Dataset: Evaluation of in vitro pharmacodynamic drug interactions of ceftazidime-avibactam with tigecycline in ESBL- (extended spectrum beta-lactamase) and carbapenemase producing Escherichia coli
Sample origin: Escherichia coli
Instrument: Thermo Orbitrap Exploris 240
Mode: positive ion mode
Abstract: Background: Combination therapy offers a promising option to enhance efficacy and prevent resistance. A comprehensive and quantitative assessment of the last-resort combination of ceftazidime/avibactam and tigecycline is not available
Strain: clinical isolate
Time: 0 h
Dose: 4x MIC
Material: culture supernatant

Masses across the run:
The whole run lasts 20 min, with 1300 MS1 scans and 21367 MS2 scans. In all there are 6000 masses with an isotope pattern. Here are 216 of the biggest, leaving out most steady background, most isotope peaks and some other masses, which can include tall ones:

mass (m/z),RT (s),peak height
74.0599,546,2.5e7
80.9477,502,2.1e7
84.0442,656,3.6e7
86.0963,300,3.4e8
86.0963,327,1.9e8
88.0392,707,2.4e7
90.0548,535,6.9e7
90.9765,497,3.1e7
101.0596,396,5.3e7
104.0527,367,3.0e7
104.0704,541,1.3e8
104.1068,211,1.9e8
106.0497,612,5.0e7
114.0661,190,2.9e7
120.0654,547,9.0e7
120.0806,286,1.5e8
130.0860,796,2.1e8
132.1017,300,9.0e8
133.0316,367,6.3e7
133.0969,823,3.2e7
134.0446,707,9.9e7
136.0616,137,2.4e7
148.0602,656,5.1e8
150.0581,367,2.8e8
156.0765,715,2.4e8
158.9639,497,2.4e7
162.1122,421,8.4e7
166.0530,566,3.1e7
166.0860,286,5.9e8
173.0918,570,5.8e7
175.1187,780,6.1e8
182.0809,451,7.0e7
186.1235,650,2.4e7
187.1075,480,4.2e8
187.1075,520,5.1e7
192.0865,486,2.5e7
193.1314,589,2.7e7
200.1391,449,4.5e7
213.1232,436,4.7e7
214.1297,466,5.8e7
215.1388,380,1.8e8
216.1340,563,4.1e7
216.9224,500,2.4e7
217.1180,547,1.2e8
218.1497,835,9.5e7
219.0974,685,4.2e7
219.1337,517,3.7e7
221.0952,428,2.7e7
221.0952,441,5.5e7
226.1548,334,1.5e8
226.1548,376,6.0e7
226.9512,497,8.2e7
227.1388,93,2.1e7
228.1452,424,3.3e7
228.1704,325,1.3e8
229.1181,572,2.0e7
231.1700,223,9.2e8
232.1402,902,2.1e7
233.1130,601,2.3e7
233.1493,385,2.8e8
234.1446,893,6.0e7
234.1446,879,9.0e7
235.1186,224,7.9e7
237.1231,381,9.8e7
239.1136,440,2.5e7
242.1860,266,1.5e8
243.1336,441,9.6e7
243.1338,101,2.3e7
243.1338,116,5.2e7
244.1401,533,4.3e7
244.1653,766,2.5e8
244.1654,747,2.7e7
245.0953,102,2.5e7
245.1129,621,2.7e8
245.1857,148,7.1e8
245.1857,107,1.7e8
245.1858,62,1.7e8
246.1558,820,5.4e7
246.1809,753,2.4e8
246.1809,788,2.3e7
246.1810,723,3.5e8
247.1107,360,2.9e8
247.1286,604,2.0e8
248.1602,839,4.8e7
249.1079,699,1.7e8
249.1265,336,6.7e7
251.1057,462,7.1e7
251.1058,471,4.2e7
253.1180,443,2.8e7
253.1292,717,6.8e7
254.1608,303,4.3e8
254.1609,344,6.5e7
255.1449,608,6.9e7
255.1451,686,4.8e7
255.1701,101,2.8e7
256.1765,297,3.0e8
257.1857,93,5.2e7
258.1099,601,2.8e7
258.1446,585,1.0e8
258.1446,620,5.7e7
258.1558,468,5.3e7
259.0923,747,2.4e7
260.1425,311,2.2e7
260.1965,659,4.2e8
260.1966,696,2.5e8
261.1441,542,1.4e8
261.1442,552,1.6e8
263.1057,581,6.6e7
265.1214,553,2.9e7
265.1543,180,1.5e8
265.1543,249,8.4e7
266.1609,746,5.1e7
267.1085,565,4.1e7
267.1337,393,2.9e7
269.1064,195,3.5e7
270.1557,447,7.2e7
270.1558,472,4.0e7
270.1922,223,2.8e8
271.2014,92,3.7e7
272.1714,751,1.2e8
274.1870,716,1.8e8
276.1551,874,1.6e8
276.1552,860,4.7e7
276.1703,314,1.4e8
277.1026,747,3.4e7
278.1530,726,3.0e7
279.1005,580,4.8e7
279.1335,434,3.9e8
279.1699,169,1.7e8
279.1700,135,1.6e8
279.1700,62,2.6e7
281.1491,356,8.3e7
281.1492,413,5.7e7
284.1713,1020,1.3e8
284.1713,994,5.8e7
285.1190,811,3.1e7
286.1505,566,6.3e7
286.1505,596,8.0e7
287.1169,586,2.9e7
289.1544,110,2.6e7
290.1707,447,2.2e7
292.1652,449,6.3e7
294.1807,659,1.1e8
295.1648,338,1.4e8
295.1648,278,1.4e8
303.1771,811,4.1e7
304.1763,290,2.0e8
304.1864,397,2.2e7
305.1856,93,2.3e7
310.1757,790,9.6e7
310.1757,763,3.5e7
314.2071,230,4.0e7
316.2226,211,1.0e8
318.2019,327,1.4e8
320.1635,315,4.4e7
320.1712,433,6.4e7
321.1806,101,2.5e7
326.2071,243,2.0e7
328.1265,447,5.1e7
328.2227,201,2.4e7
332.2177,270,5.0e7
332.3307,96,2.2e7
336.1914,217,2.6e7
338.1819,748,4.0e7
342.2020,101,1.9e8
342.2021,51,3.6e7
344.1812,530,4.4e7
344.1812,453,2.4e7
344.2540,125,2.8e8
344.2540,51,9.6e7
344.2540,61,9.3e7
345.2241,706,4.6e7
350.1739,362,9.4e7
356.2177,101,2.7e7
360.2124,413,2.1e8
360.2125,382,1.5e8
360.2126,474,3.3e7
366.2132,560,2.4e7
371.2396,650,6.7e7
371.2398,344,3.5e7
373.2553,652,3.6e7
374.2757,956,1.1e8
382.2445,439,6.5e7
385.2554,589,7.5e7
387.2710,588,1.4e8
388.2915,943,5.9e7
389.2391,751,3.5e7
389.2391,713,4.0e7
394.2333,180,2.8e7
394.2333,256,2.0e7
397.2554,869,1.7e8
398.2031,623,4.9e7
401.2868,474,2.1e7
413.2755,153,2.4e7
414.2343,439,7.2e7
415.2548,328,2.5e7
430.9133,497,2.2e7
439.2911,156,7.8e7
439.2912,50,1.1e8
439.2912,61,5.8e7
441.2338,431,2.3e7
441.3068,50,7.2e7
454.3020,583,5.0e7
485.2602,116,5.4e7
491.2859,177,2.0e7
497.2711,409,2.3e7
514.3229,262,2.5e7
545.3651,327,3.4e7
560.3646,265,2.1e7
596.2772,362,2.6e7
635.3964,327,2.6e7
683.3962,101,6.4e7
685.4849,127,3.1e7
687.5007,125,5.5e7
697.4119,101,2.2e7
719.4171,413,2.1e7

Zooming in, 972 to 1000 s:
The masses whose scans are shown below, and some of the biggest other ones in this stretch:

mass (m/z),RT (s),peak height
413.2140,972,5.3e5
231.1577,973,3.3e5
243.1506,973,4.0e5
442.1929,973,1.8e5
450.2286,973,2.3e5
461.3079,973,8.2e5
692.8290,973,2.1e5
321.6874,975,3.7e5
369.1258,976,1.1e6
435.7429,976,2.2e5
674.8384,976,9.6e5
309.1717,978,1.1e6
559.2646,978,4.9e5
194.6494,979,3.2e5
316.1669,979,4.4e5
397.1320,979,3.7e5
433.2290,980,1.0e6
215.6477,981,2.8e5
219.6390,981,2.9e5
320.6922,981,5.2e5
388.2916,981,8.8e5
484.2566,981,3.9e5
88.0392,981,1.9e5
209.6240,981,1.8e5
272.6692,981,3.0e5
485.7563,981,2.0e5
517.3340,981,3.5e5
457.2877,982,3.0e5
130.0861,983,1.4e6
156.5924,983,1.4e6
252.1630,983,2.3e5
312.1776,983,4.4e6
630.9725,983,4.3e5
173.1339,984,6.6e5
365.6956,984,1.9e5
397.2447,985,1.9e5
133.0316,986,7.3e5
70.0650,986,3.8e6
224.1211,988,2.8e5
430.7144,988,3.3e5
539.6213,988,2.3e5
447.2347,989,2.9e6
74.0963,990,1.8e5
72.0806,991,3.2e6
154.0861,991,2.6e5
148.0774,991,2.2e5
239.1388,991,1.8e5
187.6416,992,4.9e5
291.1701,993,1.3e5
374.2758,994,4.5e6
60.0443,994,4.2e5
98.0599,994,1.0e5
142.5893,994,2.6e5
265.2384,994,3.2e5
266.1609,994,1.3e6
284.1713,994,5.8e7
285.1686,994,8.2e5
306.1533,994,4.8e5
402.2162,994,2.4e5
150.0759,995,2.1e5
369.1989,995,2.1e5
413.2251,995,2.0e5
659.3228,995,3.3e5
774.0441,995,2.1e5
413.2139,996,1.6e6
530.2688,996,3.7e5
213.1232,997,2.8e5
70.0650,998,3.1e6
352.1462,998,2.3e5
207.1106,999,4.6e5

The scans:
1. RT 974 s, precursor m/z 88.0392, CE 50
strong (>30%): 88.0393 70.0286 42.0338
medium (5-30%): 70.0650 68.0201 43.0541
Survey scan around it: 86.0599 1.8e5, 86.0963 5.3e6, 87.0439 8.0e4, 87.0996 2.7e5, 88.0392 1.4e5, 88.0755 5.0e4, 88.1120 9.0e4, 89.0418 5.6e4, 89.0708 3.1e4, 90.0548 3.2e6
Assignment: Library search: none. Formula: undetermined. Mass differences fit H2O to 70.0286, CH2O2 to 42.0338. By mass alone: 70.0286 C3H4NO+, 42.0338 C2H4N+.

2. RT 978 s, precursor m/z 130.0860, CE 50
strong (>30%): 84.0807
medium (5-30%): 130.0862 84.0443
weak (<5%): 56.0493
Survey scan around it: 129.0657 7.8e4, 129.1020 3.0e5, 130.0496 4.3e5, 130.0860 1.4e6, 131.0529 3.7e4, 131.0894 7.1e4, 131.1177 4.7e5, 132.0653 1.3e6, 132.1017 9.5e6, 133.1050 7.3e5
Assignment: Fragments: 84.0807 C5H10N+, 84.0443 C4H6NO+. Tentatively Pipecolic acid, O=C(O)C1CCCCN1 (C6H11NO2, [M+H]+).
Candidates for C6H11NO2 [M+H]+, with the chance of each:
  Pipecolic acid, O=C(O)C1CCCCN1, p=0.70
  none of these, p=0.30

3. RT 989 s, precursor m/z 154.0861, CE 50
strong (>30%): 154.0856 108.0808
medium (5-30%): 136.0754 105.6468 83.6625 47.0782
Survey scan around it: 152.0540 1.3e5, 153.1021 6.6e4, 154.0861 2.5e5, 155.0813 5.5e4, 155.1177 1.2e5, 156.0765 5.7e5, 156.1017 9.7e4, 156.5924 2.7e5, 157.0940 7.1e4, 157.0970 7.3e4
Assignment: Assigned ions: 136.0754 C8H10NO+, 108.0808 C7H10N+. Ion formula C8H12NO2+; adduct and structure open.

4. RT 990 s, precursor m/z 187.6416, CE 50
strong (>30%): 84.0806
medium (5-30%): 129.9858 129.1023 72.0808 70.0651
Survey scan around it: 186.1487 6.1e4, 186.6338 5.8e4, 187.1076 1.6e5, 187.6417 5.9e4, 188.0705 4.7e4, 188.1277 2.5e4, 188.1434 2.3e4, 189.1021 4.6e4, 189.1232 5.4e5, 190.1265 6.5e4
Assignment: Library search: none. Formula: undetermined. The spectrum may be mixed.

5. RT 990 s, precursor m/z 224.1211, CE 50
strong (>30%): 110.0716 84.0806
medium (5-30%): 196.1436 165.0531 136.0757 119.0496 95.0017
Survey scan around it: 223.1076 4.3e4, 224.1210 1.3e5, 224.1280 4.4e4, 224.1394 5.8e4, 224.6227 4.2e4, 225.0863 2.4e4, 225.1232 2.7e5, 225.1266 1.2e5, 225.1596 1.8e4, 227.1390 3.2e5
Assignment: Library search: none. Formula: undetermined. By mass alone: 110.0716 C5H8N3+, 84.0806 C5H10N+. Possible markers: 110.0716 (histidine immonium), 84.0806 (lysine or pipecolate immonium).

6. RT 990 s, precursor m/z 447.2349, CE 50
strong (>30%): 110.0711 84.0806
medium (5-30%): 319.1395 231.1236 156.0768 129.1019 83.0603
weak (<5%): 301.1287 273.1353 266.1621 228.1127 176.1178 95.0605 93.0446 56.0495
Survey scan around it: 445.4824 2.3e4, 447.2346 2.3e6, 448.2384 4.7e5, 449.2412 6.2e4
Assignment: Assigned product ions: 319.1395 C15H19N4O4+, 231.1236 C12H15N4O+, 110.0711 C5H8N3+, 84.0806 C5H10N+. Likely NCCCCC(N)C(=O)NC(Cc1cnc[nH]1)C(=O)NC(Cc1ccc(O)cc1)C(=O)O or a close isomer (C21H30N6O5, [M+H]+).

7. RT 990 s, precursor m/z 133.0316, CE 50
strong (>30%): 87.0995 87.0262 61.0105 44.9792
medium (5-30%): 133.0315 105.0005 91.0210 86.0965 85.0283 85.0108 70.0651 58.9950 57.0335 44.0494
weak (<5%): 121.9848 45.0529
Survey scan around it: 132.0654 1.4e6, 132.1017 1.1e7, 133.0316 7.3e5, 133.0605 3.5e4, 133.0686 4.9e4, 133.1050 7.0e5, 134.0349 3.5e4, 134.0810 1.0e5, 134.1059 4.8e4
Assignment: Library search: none. Formula: undetermined. Mass differences fit CH2O2 to 87.0262. By mass alone: 85.0283 C4H5O2+, 57.0335 C3H5O+. The spectrum may be mixed.

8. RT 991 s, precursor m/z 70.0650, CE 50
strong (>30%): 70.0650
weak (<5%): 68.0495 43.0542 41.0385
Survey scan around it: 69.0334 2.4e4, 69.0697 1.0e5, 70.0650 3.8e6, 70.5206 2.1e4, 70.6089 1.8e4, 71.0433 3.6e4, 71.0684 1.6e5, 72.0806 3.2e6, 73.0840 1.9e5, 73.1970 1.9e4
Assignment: Peaks explained: 43.0542 C3H7+, 41.0385 C3H5+. Ion formula C4H8N+; adduct and structure open.

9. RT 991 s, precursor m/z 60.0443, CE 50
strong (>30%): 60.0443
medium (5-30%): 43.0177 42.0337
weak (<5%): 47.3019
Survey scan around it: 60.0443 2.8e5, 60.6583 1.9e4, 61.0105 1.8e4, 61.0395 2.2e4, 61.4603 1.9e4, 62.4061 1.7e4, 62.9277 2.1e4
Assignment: Fragments: 43.0177 C2H3O+, 42.0337 C2H4N+. Likely Acetamide, CC(N)=O (C2H5NO, [M+H]+).
Candidates for C2H5NO [M+H]+, with the chance of each:
  Acetamide, CC(N)=O, p=0.80
  none of these, p=0.20

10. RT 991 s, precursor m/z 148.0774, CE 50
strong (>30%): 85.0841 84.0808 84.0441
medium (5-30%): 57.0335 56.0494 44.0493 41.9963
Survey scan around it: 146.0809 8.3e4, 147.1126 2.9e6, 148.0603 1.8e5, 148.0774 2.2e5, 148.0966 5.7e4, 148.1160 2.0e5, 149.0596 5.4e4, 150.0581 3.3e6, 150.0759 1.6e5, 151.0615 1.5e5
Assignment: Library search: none. Formula: undetermined. By mass alone: 84.0808 C5H10N+, 57.0335 C3H5O+, 56.0494 C3H6N+, 44.0493 C2H6N+. Possible markers: 84.0808 (lysine or pipecolate immonium). The spectrum may be mixed.

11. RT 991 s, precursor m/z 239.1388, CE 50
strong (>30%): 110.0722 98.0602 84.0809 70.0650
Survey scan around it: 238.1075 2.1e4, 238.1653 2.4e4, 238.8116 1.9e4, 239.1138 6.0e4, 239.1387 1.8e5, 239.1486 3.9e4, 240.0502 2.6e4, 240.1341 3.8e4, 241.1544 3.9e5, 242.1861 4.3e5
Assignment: Assigned product ions: 98.0602 C5H8NO+, 84.0809 C5H10N+, 70.0650 C4H8N+. C12H19N2O3+; most likely C12H18N2O3 as [M+H]+. No structure assigned.

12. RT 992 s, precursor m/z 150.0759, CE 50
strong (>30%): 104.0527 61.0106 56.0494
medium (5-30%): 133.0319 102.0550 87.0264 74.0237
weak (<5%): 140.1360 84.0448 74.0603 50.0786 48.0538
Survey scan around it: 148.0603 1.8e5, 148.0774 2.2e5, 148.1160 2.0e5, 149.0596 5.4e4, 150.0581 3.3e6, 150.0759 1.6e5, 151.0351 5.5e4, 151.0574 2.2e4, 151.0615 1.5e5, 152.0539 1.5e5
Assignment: Peaks explained: 102.0550 C4H8NO2+, 74.0237 C2H4NO2+, 56.0494 C3H6N+. C5H12NO4+; most likely C5H11NO4 as [M+H]+. No structure assigned. Much of the strong signal is not assigned to this ion. The spectrum may be mixed.

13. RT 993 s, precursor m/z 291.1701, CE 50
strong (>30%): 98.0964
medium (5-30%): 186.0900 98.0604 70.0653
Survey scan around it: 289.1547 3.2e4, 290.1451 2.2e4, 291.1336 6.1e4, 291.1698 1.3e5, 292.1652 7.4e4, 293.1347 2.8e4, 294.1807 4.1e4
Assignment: Assigned product ions: 98.0964 C6H12N+, 98.0604 C5H8NO+, 70.0653 C4H8N+. [M+H]+ of C16H22N2O3; a weak lead is ethyl piperidinoacetylaminobenzoate, CCOC(=O)c1ccc(NC(=O)CN2CCCCC2)cc1 or something close to it.
Candidates for C16H22N2O3 [M+H]+, with the chance of each:
  ethyl piperidinoacetylaminobenzoate, CCOC(=O)c1ccc(NC(=O)CN2CCCCC2)cc1, p=0.38
  CN1CCCCC1C(=O)NC(Cc1ccccc1)C(=O)O, p=0.05
  none of these, p=0.57

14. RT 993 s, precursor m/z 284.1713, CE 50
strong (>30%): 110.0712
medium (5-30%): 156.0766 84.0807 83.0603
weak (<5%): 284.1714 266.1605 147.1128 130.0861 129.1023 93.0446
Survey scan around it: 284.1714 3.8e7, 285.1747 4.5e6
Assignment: Fragments: 156.0766 C6H10N3O2+, 110.0712 C5H8N3+, 84.0807 C5H10N+, 83.0603 C4H7N2+. [M+H]+ of C12H21N5O3; a weak lead is Histidinyl-Lysine, NCCCCC(NC(=O)C(N)Cc1c[nH]cn1)C(=O)O or something close to it. Class: Carboxylic acids and derivatives.
Candidates for C12H21N5O3 [M+H]+, with the chance of each:
  Histidinyl-Lysine, NCCCCC(NC(=O)C(N)Cc1c[nH]cn1)C(=O)O, p=0.33
  lysylhistidine, NCCCCC(N)C(=O)NC(Cc1cnc[nH]1)C(=O)O, p=0.14
  none of these, p=0.53

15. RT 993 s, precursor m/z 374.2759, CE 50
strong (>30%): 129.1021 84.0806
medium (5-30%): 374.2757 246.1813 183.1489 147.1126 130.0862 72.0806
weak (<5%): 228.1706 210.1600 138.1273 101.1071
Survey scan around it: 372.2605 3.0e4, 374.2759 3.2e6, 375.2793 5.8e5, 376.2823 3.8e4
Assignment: Assigned ions: 183.1489 C10H19N2O+, 147.1126 C6H15N2O2+, 130.0862 C6H12NO2+, 129.1021 C6H13N2O+, 84.0806 C5H10N+, 72.0806 C4H10N+. [M+H]+ of C17H35N5O4; a weak lead is lysylvalyllysine, CC(C)C(NC(=O)C(N)CCCCN)C(=O)NC(CCCCN)C(=O)O or something close to it. Class: Polypeptides.

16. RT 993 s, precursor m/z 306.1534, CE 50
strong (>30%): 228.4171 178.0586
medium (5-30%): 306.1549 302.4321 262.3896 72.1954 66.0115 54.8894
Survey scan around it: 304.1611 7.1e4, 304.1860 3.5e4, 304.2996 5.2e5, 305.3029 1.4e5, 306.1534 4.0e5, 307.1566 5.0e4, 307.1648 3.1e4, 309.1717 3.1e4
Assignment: Elutes with scan 14, and together they fit one molecule, C12H21N5O3, as [M+H]+ there and [M+Na]+ here. That would make the ion C12H21N5NaO3+.

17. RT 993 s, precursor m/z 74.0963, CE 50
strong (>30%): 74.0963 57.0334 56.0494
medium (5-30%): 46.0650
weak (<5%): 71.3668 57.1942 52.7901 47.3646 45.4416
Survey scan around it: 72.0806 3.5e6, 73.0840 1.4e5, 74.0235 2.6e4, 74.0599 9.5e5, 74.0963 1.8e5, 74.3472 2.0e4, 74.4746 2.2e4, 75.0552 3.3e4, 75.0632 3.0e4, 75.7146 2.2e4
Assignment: Best ion formula, uncertain: C4H12N+. The spectrum may be mixed.

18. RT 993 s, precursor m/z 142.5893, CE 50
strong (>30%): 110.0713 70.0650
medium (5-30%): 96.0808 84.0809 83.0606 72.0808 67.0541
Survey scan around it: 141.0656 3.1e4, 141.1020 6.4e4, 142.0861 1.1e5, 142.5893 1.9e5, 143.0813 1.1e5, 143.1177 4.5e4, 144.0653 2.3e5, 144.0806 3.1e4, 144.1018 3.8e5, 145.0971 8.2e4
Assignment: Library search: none. Formula: undetermined.

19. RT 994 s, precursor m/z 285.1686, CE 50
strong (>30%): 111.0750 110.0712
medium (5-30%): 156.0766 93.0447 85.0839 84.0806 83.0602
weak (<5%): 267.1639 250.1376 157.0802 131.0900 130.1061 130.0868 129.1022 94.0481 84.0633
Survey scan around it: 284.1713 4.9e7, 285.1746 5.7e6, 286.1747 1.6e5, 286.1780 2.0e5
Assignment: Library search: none. Formula: undetermined. By mass alone: 156.0766 C6H10N3O2+, 110.0712 C5H8N3+, 93.0447 C5H5N2+, 84.0806 C5H10N+, 83.0602 C4H7N2+. Possible markers: 110.0712 (histidine immonium). The spectrum may be mixed.

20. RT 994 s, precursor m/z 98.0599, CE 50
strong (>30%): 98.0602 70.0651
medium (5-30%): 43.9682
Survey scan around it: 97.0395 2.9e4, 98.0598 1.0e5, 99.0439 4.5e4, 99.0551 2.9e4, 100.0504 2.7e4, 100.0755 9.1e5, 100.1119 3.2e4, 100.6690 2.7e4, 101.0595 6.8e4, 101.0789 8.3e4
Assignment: Ion formula C5H8NO+; adduct and structure open. This scan alone may not settle the call.
Candidates for C5H9NO2 [M+H-H2O]+, with the chance of each:
  4-iminopentanoic acid, CC(=N)CCC(=O)O, p=0.11
  none of these, p=0.89

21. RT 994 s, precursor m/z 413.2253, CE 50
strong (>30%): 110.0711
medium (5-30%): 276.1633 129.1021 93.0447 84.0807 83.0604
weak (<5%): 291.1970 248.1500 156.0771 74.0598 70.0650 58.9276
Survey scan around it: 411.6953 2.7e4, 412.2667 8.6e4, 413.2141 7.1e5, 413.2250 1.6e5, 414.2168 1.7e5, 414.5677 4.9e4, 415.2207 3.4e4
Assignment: Best ion formula, uncertain: C16H29N8O5+. The spectrum may be mixed.

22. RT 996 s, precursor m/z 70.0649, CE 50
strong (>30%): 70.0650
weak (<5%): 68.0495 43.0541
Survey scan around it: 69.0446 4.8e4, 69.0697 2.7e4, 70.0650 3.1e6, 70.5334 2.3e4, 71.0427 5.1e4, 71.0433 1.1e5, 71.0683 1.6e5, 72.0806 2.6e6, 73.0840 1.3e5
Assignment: Ion formula C4H8N+; adduct and structure open.

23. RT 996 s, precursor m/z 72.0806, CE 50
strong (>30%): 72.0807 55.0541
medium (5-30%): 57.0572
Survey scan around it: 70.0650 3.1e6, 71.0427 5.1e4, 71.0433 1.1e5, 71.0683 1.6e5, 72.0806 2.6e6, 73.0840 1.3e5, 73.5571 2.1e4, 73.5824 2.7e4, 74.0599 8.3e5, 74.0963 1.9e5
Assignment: Ion formula C4H10N+; adduct and structure open. Possibly formed in the source.

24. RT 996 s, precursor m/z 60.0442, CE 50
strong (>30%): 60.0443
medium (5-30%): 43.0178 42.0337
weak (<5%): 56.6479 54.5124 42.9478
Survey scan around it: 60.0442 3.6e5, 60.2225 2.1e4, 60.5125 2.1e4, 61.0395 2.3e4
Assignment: Fragments: 43.0178 C2H3O+, 42.0337 C2H4N+. Ion formula C2H6NO+; adduct and structure open.

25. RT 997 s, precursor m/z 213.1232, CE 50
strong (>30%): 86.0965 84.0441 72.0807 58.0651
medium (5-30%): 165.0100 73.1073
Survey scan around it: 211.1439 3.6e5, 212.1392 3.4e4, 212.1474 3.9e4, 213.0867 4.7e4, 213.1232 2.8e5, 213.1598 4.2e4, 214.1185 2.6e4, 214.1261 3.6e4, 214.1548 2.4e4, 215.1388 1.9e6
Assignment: Assigned product ions: 72.0807 C4H10N+, 58.0651 C3H8N+. Best ion formula, uncertain: C10H17N2O3+.

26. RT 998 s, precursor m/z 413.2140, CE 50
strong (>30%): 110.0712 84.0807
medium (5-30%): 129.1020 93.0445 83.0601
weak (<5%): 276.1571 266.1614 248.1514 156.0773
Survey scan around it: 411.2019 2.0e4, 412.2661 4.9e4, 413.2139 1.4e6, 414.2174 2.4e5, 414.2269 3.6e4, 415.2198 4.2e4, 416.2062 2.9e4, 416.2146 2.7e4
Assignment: Fragment formulas: 110.0712 C5H8N3+, 84.0807 C5H10N+. [M+H]+ of C17H28N6O6; a weak lead is NCCCCC(NC(=O)C(N)Cc1cnc[nH]1)C(=O)NC(CCC(=O)O)C(=O)O or something close to it.

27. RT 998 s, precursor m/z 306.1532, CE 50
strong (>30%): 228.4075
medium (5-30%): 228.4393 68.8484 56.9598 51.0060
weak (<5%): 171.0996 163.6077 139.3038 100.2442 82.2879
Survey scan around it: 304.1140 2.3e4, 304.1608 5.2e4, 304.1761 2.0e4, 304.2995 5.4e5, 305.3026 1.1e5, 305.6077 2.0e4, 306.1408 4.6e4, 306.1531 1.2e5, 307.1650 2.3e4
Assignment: Appears at about the same time as scan 14, and together they fit one molecule, C12H21N5O3, as [M+H]+ there and [M+Na]+ here. So this ion is probably C12H21N5NaO3+.

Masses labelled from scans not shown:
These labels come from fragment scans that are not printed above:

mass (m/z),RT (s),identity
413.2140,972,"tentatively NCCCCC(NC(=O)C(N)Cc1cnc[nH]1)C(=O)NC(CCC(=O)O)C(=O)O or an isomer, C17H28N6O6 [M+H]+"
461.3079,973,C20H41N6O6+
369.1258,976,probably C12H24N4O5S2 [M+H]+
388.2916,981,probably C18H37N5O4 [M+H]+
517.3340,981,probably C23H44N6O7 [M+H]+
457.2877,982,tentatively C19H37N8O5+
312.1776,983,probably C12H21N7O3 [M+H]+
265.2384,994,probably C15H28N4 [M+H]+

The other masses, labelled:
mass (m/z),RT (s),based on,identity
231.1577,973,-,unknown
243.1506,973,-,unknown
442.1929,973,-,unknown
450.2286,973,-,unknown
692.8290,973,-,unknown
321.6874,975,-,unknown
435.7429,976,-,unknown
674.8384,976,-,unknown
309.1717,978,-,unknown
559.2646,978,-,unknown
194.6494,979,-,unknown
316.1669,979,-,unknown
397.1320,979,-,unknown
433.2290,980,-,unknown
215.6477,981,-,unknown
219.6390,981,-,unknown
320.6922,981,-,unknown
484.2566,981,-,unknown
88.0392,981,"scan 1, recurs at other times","unknown (perhaps background, or a peak's tail)"
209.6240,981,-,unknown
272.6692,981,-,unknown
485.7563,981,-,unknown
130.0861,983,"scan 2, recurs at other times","tentatively Pipecolic acid, C6H11NO2 [M+H]+ (perhaps background, or a peak's tail)"
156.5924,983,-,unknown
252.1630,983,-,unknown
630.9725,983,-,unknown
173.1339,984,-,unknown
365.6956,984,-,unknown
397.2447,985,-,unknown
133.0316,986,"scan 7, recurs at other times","unknown (perhaps background, or a peak's tail)"
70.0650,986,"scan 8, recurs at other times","C4H8N+ (perhaps background, or a peak's tail)"
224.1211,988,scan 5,unknown
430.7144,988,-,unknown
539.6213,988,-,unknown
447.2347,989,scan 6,"likely NCCCCC(N)C(=O)NC(Cc1cnc[nH]1)C(=O)NC(Cc1ccc(O)cc1)C(=O)O or an isomer, C21H30N6O5 [M+H]+"
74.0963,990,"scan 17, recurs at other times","tentatively C4H12N+ (the spectrum may be mixed) (perhaps background, or a peak's tail)"
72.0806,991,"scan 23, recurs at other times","C4H10N+ (perhaps background, or a peak's tail)"
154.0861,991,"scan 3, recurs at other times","C8H12NO2+ (perhaps background, or a peak's tail)"
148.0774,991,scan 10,unknown
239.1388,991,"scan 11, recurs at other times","probably C12H18N2O3 [M+H]+ (perhaps background, or a peak's tail)"
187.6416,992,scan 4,unknown
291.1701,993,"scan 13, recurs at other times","tentatively ethyl piperidinoacetylaminobenzoate or an isomer, C16H22N2O3 [M+H]+ (perhaps background, or a peak's tail)"
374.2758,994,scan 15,"tentatively lysylvalyllysine or an isomer, C17H35N5O4 [M+H]+"
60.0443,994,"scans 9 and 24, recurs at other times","likely Acetamide, C2H5NO [M+H]+ (perhaps background, or a peak's tail)"
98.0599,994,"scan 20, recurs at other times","probably C5H8NO+ (perhaps background, or a peak's tail)"
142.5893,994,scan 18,unknown
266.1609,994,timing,probably [M+H-H2O]+ of the molecule that gives 284.1713 (tentatively Histidinyl-Lysine or an isomer)
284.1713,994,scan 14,"tentatively Histidinyl-Lysine or an isomer, C12H21N5O3 [M+H]+"
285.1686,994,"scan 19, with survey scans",probably an isotope peak of 284.1713
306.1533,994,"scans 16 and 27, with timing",probably [M+Na]+ of the molecule that gives 284.1713 (tentatively Histidinyl-Lysine or an isomer)
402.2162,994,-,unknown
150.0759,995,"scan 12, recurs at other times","probably C5H11NO4 [M+H]+ (the spectrum may be mixed) (perhaps background, or a peak's tail)"
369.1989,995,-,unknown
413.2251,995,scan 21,tentatively C16H29N8O5+ (the spectrum may be mixed)
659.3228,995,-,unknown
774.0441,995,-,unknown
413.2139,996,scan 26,"tentatively NCCCCC(NC(=O)C(N)Cc1cnc[nH]1)C(=O)NC(CCC(=O)O)C(=O)O or an isomer, C17H28N6O6 [M+H]+"
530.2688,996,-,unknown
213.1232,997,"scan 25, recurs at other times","tentatively C10H17N2O3+ (perhaps background, or a peak's tail)"
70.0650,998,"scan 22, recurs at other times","C4H8N+ (perhaps background, or a peak's tail)"
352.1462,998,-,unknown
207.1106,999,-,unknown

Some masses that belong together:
- At 994 s, 3 masses probably come from one molecule, tentatively Histidinyl-Lysine or an isomer (C12H21N5O3): 284.1713 [M+H]+, 306.1533 [M+Na]+ and 266.1609 [M+H-H2O]+.